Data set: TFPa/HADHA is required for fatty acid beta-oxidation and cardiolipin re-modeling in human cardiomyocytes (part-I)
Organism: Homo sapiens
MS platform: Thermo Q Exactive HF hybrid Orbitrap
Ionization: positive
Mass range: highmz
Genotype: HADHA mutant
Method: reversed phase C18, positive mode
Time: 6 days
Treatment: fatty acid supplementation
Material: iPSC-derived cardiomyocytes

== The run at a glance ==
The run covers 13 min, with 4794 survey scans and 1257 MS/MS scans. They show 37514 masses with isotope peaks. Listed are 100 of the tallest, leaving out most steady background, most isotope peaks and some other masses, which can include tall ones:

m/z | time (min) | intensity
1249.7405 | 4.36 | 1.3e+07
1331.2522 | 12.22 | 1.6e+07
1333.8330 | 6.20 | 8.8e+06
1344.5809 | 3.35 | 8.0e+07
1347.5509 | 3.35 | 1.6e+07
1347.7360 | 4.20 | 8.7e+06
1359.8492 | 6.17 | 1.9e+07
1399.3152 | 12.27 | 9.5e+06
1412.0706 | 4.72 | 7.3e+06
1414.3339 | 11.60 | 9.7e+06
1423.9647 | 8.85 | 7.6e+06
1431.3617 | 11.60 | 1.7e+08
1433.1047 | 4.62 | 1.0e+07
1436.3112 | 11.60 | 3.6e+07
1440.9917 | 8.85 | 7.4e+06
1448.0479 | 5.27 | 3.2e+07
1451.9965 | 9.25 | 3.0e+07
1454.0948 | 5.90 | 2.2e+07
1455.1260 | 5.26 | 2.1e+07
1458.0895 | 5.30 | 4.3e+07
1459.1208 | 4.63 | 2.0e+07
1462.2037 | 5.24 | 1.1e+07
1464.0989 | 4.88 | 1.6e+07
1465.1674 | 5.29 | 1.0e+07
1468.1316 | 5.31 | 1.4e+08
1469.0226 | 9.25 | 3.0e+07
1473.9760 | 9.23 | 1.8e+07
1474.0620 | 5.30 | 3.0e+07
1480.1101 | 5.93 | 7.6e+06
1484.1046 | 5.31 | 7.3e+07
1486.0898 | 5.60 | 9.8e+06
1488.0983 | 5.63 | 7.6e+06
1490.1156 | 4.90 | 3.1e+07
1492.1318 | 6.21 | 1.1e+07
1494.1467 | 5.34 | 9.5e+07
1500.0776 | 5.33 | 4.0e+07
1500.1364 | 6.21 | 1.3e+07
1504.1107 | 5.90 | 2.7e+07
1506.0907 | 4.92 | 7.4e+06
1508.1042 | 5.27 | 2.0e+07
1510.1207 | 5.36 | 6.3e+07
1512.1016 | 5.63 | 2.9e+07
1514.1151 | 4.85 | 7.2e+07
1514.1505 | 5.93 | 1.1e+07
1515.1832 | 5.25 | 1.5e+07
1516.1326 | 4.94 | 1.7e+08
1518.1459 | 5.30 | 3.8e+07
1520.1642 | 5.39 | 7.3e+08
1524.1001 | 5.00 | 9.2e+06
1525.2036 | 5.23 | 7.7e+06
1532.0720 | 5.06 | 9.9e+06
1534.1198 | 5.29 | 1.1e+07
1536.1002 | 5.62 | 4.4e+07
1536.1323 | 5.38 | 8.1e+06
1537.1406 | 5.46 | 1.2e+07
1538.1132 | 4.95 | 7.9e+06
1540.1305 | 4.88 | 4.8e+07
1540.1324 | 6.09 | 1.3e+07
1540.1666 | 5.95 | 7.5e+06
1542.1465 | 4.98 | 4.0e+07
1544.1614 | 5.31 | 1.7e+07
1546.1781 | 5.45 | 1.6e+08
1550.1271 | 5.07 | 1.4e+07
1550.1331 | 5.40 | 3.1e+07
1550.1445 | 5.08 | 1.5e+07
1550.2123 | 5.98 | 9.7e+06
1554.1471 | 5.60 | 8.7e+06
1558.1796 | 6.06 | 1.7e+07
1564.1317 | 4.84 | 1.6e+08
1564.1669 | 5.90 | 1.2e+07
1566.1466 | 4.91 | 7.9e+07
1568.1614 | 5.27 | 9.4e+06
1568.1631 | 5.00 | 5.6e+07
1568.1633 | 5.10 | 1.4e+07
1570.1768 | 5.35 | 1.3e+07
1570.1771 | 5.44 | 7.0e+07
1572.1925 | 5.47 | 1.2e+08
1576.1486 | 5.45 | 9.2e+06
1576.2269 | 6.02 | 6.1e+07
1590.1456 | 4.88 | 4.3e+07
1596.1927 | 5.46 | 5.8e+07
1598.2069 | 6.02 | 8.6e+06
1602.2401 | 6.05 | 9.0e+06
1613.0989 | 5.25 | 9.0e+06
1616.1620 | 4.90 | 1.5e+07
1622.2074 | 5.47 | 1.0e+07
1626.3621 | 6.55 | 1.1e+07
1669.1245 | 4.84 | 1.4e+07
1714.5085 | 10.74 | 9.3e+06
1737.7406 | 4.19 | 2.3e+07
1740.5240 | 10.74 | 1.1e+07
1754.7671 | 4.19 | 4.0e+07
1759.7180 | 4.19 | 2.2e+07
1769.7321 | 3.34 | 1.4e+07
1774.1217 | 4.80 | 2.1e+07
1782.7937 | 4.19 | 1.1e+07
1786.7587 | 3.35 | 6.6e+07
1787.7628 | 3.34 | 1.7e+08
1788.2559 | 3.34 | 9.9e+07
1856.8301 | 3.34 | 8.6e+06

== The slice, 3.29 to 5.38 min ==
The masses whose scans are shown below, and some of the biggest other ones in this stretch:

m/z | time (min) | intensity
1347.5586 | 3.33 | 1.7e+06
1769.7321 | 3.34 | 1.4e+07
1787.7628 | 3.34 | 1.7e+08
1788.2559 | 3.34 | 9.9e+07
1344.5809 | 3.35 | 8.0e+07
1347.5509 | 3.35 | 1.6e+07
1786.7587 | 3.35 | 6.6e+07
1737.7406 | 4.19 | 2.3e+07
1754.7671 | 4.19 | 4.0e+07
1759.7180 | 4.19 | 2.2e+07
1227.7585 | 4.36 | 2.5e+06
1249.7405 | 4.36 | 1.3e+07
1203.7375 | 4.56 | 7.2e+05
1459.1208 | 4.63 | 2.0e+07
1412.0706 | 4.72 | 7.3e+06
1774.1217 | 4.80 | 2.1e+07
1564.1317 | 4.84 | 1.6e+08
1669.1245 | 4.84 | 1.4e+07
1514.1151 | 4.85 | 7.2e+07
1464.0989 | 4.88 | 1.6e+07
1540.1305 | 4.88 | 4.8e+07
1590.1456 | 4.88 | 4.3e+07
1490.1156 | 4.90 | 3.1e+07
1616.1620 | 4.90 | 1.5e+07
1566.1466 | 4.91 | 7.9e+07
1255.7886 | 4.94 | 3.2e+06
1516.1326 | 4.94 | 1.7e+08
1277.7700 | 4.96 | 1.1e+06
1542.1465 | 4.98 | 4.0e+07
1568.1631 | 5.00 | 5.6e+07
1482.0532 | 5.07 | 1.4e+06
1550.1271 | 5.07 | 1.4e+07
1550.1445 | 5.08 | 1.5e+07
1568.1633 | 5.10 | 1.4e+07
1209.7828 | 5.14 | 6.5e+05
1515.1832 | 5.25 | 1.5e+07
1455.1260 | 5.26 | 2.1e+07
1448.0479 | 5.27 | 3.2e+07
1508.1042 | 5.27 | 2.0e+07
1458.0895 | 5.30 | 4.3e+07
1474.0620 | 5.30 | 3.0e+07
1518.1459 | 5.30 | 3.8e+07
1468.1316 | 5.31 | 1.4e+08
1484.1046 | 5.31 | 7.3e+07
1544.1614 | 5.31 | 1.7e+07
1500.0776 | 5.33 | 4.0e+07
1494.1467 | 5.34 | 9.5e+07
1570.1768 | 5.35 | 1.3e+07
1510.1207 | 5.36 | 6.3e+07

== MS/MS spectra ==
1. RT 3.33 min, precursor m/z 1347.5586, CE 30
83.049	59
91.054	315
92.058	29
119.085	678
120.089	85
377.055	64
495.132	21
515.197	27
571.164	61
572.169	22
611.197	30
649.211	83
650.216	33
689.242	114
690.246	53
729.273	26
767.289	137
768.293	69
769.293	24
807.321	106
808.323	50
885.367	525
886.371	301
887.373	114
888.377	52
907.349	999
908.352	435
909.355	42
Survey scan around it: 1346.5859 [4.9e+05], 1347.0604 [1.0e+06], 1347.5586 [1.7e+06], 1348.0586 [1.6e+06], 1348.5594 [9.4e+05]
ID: Small ions: 119.085 C9H11+, 91.054 C7H7+, 83.049 C5H7O+. Possible markers: 91.054 (benzyl or tropylium).

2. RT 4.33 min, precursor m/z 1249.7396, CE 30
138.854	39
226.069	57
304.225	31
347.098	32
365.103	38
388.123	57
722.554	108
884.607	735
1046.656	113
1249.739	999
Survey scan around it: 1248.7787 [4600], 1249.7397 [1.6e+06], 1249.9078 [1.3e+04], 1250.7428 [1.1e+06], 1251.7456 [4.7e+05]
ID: [M+Na]+ of C60H110N2O23; a weak lead is CCCCCCCCCCCCCC=CC(O)C(COC1OC(CO)C(OC2OC(CO)C(OC3OC(CO)C(O)C(O)C3NC(C)=O)C(OC3OC(CO)C(O)C(O)C3O)C2O)C(O)C1O)NC(=O)CCCCCCCCCCCCCCC or something close to it. Likely class: Sphingolipids.
Peak assignments: 1249.739 C60H110N2NaO23+ (precursor) | 347.098 C14H19O10+ | 304.225 C17H31NNaO2+ | 226.069 C8H13NNaO5+

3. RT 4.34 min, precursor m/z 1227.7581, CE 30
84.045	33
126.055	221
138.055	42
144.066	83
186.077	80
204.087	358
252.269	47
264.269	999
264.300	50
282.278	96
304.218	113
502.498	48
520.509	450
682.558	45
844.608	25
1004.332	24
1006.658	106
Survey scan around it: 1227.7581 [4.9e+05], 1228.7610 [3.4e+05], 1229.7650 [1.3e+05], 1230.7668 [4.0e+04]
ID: Comes out with scan 2, and the two masses fit one molecule, C60H110N2O23, as [M+Na]+ there and [M+H]+ here. That would make the ion C60H111N2O23+.
Peak assignments: 1006.658 C51H94N2O17+• | 502.498 C34H64NO+ | 304.218 C23H28+• | 282.278 C18H36NO+ | 264.269 C18H34N+ | 252.269 C17H34N+ | 204.087 C8H14NO5+ | 186.077 C8H12NO4+ | 144.066 C6H10NO3+ | 138.055 C7H8NO2+ | 126.055 C6H8NO2+
Structure candidates for C60H110N2O23 [M+H]+, most likely first: Gb4Cer d18:1/16:0, CCCCCCCCCCCCCC=CC(O)C(COC1OC(CO)C(OC2OC(CO)C(OC3OC(CO)C(O)C(OC4OC(CO)C(O)C(O)C4NC(C)=O)C3O)C(O)C2O)C(O)C1O)NC(=O)CCCCCCCCCCCCCCC (22%) | iGb4Cer d18:1/16:0, CCCCCCCCCCCCCC=CC(O)C(COC1OC(CO)C(OC2OC(CO)C(O)C(OC3OC(CO)C(O)C(OC4OC(CO)C(O)C(O)C4NC(C)=O)C3O)C2O)C(O)C1O)NC(=O)CCCCCCCCCCCCCCC (4%) | CCCCCCCCCCCCCC=CC(O)C(COC1OC(CO)C(OC2OC(CO)C(OC3OC(CO)C(O)C(O)C3NC(C)=O)C(OC3OC(CO)C(O)C(O)C3O)C2O)C(O)C1O)NC(=O)CCCCCCCCCCCCCCC (4%) | CCCCCCCCCCCCCC=CC(O)C(COC1OC(CO)C(OC2OC(COC3OC(CO)C(O)C(O)C3NC(C)=O)C(O)C(OC3OC(CO)C(O)C(O)C3O)C2O)C(O)C1O)NC(=O)CCCCCCCCCCCCCCC (4%) | something else (66%)

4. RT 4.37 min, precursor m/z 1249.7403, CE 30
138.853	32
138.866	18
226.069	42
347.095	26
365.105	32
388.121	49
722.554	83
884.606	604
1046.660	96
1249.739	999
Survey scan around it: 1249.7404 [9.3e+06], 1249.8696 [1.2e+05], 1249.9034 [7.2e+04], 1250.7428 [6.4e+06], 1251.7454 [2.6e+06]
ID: [M+Na]+ of C60H110N2O23; a weak lead is CCCCCCCCCCCCCC=CC(O)C(COC1OC(CO)C(OC2OC(CO)C(OC3OC(CO)C(O)C(O)C3NC(C)=O)C(OC3OC(CO)C(O)C(O)C3O)C2O)C(O)C1O)NC(=O)CCCCCCCCCCCCCCC or something close to it. Likely class: Sphingolipids.
Peak assignments: 1249.739 C60H110N2NaO23+ (precursor) | 1046.660 C52H97NNaO18+ | 388.121 C14H23NNaO10+ | 347.095 C12H20NaO10+ | 226.069 C8H13NNaO5+

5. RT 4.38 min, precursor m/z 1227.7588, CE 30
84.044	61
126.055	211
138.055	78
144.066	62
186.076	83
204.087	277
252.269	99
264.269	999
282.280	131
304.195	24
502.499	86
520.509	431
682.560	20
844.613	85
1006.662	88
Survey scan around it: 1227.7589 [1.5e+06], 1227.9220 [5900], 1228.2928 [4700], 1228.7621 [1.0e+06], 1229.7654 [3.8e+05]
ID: Appears at about the same time as scan 2, and together they fit one molecule, C60H110N2O23, as [M+Na]+ there and [M+H]+ here. The ion is then C60H111N2O23+.
Peak assignments: 844.613 C46H86NO12+ | 502.499 C34H64NO+ | 282.280 C18H36NO+ | 264.269 C18H34N+ | 252.269 C17H34N+ | 204.087 C8H14NO5+ | 186.076 C8H12NO4+ | 144.066 C6H10NO3+ | 138.055 C7H8NO2+ | 126.055 C6H8NO2+ | 84.044 C4H6NO+
Structure candidates for C60H110N2O23 [M+H]+, most likely first: Gb4Cer d18:1/16:0, CCCCCCCCCCCCCC=CC(O)C(COC1OC(CO)C(OC2OC(CO)C(OC3OC(CO)C(O)C(OC4OC(CO)C(O)C(O)C4NC(C)=O)C3O)C(O)C2O)C(O)C1O)NC(=O)CCCCCCCCCCCCCCC (22%) | iGb4Cer d18:1/16:0, CCCCCCCCCCCCCC=CC(O)C(COC1OC(CO)C(OC2OC(CO)C(O)C(OC3OC(CO)C(O)C(OC4OC(CO)C(O)C(O)C4NC(C)=O)C3O)C2O)C(O)C1O)NC(=O)CCCCCCCCCCCCCCC (4%) | CCCCCCCCCCCCCC=CC(O)C(COC1OC(CO)C(OC2OC(CO)C(OC3OC(CO)C(O)C(O)C3NC(C)=O)C(OC3OC(CO)C(O)C(O)C3O)C2O)C(O)C1O)NC(=O)CCCCCCCCCCCCCCC (4%) | CCCCCCCCCCCCCC=CC(O)C(COC1OC(CO)C(OC2OC(COC3OC(CO)C(O)C(O)C3NC(C)=O)C(O)C(OC3OC(CO)C(O)C(O)C3O)C2O)C(O)C1O)NC(=O)CCCCCCCCCCCCCCC (4%) | something else (66%)

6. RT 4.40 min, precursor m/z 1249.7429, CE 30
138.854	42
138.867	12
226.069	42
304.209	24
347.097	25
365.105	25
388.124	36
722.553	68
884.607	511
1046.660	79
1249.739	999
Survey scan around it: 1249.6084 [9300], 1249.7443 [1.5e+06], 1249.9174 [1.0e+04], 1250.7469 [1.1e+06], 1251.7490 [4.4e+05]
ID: [M+Na]+ of C60H110N2O23; a weak lead is CCCCCCCCCCCCCC=CC(O)C(COC1OC(CO)C(OC2OC(CO)C(OC3OC(CO)C(O)C(O)C3NC(C)=O)C(OC3OC(CO)C(O)C(O)C3O)C2O)C(O)C1O)NC(=O)CCCCCCCCCCCCCCC or something close to it. Likely class: Sphingolipids.
Peak assignments: 1249.739 C60H110N2NaO23+ (precursor) | 1046.660 C52H97NNaO18+ | 388.124 C16H22NO10+ | 347.097 C14H19O10+ | 226.069 C8H13NNaO5+

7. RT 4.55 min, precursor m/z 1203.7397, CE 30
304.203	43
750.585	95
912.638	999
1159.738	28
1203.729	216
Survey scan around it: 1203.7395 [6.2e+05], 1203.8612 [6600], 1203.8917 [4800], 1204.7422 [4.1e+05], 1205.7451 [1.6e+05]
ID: Ion C59H108N2NaO21+, likely [M+Na]+ of C59H108N2O21; structure open.
Peak assignments: 1203.729 C59H108N2NaO21+ (precursor) | 304.203 C20H27NNa+

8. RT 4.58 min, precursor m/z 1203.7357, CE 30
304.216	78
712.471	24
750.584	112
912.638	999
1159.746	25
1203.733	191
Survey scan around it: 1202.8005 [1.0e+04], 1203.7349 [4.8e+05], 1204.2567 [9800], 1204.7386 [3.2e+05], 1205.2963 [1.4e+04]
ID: Ion C59H108N2NaO21+, likely [M+Na]+ of C59H108N2O21; structure open.

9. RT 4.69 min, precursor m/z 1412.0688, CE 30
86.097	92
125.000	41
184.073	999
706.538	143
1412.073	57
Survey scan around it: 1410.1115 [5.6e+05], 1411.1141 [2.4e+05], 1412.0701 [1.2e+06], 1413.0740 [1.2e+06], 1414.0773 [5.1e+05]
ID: Best ion formula, uncertain: C76H153N2O16P2+.
Peak assignments: 1412.073 C76H153N2O16P2+ (precursor) | 184.073 C5H15NO4P+ | 125.000 C2H6O4P+ | 86.097 C5H12N+

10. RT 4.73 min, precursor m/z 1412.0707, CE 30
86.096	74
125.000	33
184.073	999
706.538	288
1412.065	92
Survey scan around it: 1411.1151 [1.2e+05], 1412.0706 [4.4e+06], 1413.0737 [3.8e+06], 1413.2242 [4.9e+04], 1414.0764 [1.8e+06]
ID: Best ion formula, uncertain: C76H153N2O16P2+.
Peak assignments: 1412.065 C76H153N2O16P2+ (precursor) | 184.073 C5H15NO4P+ | 86.096 C5H12N+

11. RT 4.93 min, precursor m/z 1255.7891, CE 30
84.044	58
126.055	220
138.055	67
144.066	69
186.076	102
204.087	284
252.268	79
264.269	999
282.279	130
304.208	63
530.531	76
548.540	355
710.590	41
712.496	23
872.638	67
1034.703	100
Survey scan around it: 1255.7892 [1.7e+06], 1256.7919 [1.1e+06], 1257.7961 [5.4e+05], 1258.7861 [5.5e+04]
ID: [M+H]+ of C62H114N2O23; a weak lead is GA1 d18:1/18:0, CCCCCCCCCCCCCC=CC(O)C(COC1OC(CO)C(OC2OC(CO)C(OC3OC(CO)C(O)C(OC4OC(CO)C(O)C(O)C4O)C3NC(C)=O)C(O)C2O)C(O)C1O)NC(=O)CCCCCCCCCCCCCCCCC or something close to it. Likely class: Sphingolipids.
Peak assignments: 1034.703 C54H100NO17+ | 282.279 C18H36NO+ | 264.269 C18H34N+ | 252.268 C17H34N+ | 204.087 C8H14NO5+ | 186.076 C8H12NO4+ | 144.066 C6H10NO3+ | 138.055 C7H8NO2+ | 126.055 C6H8NO2+ | 84.044 C4H6NO+

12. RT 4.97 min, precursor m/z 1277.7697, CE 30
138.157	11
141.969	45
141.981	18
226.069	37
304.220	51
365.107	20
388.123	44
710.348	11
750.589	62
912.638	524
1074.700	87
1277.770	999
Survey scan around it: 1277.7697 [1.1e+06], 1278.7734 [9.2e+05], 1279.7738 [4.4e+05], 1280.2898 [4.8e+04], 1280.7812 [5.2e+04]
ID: Comes out with scan 11, and together they fit one molecule, C62H114N2O23, as [M+H]+ there and [M+Na]+ here. Without that clue: [M+Na]+ of C62H114N2O23; a weak lead is CCCCCCCCCCCCCC=CC(O)C(COC1OC(CO)C(OC2OC(CO)C(OC3OC(CO)C(O)C(O)C3NC(C)=O)C(OC3OC(CO)C(O)C(O)C3O)C2O)C(O)C1O)NC(=O)CCCCCCCCCCCCCCCCC or something close to it.
Peak assignments: 1277.770 C62H114N2NaO23+ (precursor) | 226.069 C8H13NNaO5+

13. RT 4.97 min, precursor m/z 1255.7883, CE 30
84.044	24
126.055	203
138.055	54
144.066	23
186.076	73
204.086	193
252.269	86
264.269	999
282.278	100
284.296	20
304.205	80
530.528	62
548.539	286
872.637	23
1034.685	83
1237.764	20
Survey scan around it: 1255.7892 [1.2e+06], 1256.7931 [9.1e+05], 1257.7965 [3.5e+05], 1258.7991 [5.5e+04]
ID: [M+H]+ of C62H114N2O23; a weak lead is GA1 d18:1/18:0, CCCCCCCCCCCCCC=CC(O)C(COC1OC(CO)C(OC2OC(CO)C(OC3OC(CO)C(O)C(OC4OC(CO)C(O)C(O)C4O)C3NC(C)=O)C(O)C2O)C(O)C1O)NC(=O)CCCCCCCCCCCCCCCCC or something close to it. Likely class: Sphingolipids.
Peak assignments: 1034.685 C50H100NO20+ | 304.205 C22H26N+ | 282.278 C18H36NO+ | 264.269 C18H34N+ | 252.269 C17H34N+ | 204.086 C8H14NO5+ | 186.076 C8H12NO4+ | 138.055 C7H8NO2+ | 126.055 C6H8NO2+

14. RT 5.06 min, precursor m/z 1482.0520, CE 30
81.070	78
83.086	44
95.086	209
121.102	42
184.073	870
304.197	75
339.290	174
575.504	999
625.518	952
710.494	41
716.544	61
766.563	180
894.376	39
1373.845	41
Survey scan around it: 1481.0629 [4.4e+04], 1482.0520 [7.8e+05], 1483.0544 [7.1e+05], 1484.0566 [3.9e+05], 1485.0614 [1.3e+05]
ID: Small ions: 95.086 C7H11+, 81.070 C6H9+.

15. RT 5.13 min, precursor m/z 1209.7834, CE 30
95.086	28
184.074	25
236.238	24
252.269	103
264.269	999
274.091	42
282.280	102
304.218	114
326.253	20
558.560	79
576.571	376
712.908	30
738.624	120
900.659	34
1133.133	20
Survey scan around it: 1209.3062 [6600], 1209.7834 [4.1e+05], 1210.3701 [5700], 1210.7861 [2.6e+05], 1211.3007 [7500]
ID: [M+H]+ of C61H112N2O21; a weak lead is GM3 d18:1/20:0, CCCCCCCCCCCCCC=CC(O)C(COC1OC(CO)C(OC2OC(CO)C(O)C(OC3(C(=O)O)CC(O)C(NC(C)=O)C(C(O)C(O)CO)O3)C2O)C(O)C1O)NC(=O)CCCCCCCCCCCCCCCCCCC or something close to it.
Peak assignments: 738.624 C44H84NO7+ | 304.218 C23H28+• | 282.280 C18H36NO+ | 274.091 C11H16NO7+ | 264.269 C18H34N+ | 252.269 C17H34N+
Structure candidates for C61H112N2O21 [M+H]+, most likely first: GM3 d18:1/20:0, CCCCCCCCCCCCCC=CC(O)C(COC1OC(CO)C(OC2OC(CO)C(O)C(OC3(C(=O)O)CC(O)C(NC(C)=O)C(C(O)C(O)CO)O3)C2O)C(O)C1O)NC(=O)CCCCCCCCCCCCCCCCCCC (39%) | something else (61%)

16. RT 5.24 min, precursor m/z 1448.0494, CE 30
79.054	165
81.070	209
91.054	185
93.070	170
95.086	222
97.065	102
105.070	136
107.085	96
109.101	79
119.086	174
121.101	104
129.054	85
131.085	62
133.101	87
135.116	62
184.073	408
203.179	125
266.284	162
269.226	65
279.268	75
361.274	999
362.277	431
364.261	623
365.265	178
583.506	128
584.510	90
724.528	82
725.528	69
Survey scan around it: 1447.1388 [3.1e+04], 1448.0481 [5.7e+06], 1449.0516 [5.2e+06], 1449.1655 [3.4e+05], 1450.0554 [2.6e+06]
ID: Small ions: 135.116 C10H15+, 133.101 C10H13+, 131.085 C10H11+, 121.101 C9H13+, 119.086 C9H11+, 109.101 C8H13+, 107.085 C8H11+, 105.070 C8H9+, 97.065 C6H9O+, 95.086 C7H11+, 93.070 C7H9+, 91.054 C7H7+, 81.070 C6H9+, 79.054 C6H7+. Possible markers: 91.054 (benzyl or tropylium).

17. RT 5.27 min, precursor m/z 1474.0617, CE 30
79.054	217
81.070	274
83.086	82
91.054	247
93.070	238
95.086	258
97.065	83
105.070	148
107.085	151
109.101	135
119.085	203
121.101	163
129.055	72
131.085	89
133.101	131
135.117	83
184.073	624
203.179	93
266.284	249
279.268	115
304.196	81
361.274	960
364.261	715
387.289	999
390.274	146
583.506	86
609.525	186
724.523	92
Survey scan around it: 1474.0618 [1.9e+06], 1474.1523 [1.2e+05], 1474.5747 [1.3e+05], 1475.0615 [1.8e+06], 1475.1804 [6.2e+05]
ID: Small ions: 135.117 C10H15+, 133.101 C10H13+, 131.085 C10H11+, 129.055 C6H9O3+, 121.101 C9H13+, 119.085 C9H11+, 109.101 C8H13+, 107.085 C8H11+, 105.070 C8H9+, 97.065 C6H9O+, 95.086 C7H11+, 93.070 C7H9+, 91.054 C7H7+, 83.086 C6H11+, 81.070 C6H9+, 79.054 C6H7+. Possible markers: 91.054 (benzyl or tropylium).

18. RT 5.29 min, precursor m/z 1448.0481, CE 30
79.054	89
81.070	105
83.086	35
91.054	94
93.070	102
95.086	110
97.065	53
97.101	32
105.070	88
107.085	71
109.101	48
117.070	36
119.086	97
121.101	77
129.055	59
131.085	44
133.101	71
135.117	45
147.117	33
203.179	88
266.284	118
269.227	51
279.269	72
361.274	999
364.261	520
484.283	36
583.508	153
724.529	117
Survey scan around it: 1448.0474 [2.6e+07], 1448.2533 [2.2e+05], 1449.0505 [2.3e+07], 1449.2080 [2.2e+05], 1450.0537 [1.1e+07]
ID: Small ions: 133.101 C10H13+, 129.055 C6H9O3+, 121.101 C9H13+, 119.086 C9H11+, 107.085 C8H11+, 105.070 C8H9+, 97.065 C6H9O+, 95.086 C7H11+, 93.070 C7H9+, 91.054 C7H7+, 81.070 C6H9+, 79.054 C6H7+.

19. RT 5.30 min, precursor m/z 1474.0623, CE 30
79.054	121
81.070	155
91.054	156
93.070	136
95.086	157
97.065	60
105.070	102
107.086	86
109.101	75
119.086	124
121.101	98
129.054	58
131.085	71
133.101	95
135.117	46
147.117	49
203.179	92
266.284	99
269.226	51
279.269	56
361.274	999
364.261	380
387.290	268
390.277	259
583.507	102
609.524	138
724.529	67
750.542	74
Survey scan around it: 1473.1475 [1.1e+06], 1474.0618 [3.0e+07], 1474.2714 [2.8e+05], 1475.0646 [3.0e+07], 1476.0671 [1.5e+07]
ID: Small ions: 133.101 C10H13+, 131.085 C10H11+, 121.101 C9H13+, 119.086 C9H11+, 109.101 C8H13+, 107.086 C8H11+, 105.070 C8H9+, 97.065 C6H9O+, 95.086 C7H11+, 93.070 C7H9+, 91.054 C7H7+, 81.070 C6H9+, 79.054 C6H7+. Possible markers: 91.054 (benzyl or tropylium).

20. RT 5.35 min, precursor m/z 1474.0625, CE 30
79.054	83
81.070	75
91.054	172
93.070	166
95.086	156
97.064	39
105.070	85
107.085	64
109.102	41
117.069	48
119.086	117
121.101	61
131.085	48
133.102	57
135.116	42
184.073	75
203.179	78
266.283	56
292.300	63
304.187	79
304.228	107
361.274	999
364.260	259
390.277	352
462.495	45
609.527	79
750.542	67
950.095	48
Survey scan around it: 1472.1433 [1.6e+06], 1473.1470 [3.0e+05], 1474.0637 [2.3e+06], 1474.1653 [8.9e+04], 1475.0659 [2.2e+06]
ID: Small ions: 133.102 C10H13+, 121.101 C9H13+, 119.086 C9H11+, 107.085 C8H11+, 105.070 C8H9+, 95.086 C7H11+, 93.070 C7H9+, 91.054 C7H7+, 81.070 C6H9+, 79.054 C6H7+. Possible markers: 91.054 (benzyl or tropylium).

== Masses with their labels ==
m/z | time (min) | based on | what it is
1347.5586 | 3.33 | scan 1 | unassigned
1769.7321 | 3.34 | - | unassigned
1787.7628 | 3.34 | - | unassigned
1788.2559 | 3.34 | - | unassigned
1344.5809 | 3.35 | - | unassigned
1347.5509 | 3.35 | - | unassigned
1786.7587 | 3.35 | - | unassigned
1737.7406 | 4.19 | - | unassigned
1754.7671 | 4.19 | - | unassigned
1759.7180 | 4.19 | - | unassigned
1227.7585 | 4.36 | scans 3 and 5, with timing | probably [M+H]+ of the molecule that gives 1249.7405 (C60H110N2O23)
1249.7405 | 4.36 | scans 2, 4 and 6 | tentatively CCCCCCCCCCCCCC=CC(O)C(COC1OC(CO)C(OC2OC(CO)C(OC3OC(CO)C(O)C(O)C3NC(C)=O)C(OC3OC(CO)C(O)C(O)C3O)C2O)C(O)C1O)NC(=O)CCCCCCCCCCCCCCC or an isomer, C60H110N2O23 [M+Na]+
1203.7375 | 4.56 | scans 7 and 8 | probably C59H108N2O21 [M+Na]+
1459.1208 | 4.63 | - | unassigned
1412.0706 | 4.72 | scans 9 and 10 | tentatively C76H153N2O16P2+
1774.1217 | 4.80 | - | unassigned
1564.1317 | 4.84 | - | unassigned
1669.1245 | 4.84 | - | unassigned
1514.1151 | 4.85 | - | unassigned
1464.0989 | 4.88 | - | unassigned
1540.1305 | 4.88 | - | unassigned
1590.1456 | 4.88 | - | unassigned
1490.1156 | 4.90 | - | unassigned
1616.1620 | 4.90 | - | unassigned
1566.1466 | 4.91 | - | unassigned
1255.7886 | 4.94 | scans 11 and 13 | tentatively GA1 d18:1/18:0 or an isomer, C62H114N2O23 [M+H]+
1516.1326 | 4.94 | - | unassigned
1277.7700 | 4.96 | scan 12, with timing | tentatively CCCCCCCCCCCCCC=CC(O)C(COC1OC(CO)C(OC2OC(CO)C(OC3OC(CO)C(O)C(O)C3NC(C)=O)C(OC3OC(CO)C(O)C(O)C3O)C2O)C(O)C1O)NC(=O)CCCCCCCCCCCCCCCCC or an isomer, C62H114N2O23 [M+Na]+, though it may just be [M+Na]+ of the molecule that gives 1255.7886 (tentatively GA1 d18:1/18:0 or an isomer)
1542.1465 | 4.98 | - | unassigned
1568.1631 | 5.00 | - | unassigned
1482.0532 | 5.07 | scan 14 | unassigned
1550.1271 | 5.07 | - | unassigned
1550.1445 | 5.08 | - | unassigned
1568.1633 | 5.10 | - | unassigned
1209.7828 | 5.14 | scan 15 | tentatively GM3 d18:1/20:0 or an isomer, C61H112N2O21 [M+H]+
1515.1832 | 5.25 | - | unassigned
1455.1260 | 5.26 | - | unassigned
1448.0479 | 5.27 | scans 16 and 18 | unassigned
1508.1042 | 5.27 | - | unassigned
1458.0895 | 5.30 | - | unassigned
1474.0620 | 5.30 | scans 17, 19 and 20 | unassigned
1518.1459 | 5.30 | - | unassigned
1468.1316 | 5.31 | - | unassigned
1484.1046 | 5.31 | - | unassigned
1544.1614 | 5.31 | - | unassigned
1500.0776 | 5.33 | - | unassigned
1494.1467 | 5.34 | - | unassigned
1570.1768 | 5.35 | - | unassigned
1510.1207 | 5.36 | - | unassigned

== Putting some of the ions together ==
- At 4.36 min, 2 masses probably come from one molecule, tentatively CCCCCCCCCCCCCC=CC(O)C(COC1OC(CO)C(OC2OC(CO)C(OC3OC(CO)C(O)C(O)C3NC(C)=O)C(OC3OC(CO)C(O)C(O)C3O)C2O)C(O)C1O)NC(=O)CCCCCCCCCCCCCCC or an isomer (C60H110N2O23): 1249.7405 [M+Na]+ and 1227.7585 [M+H]+.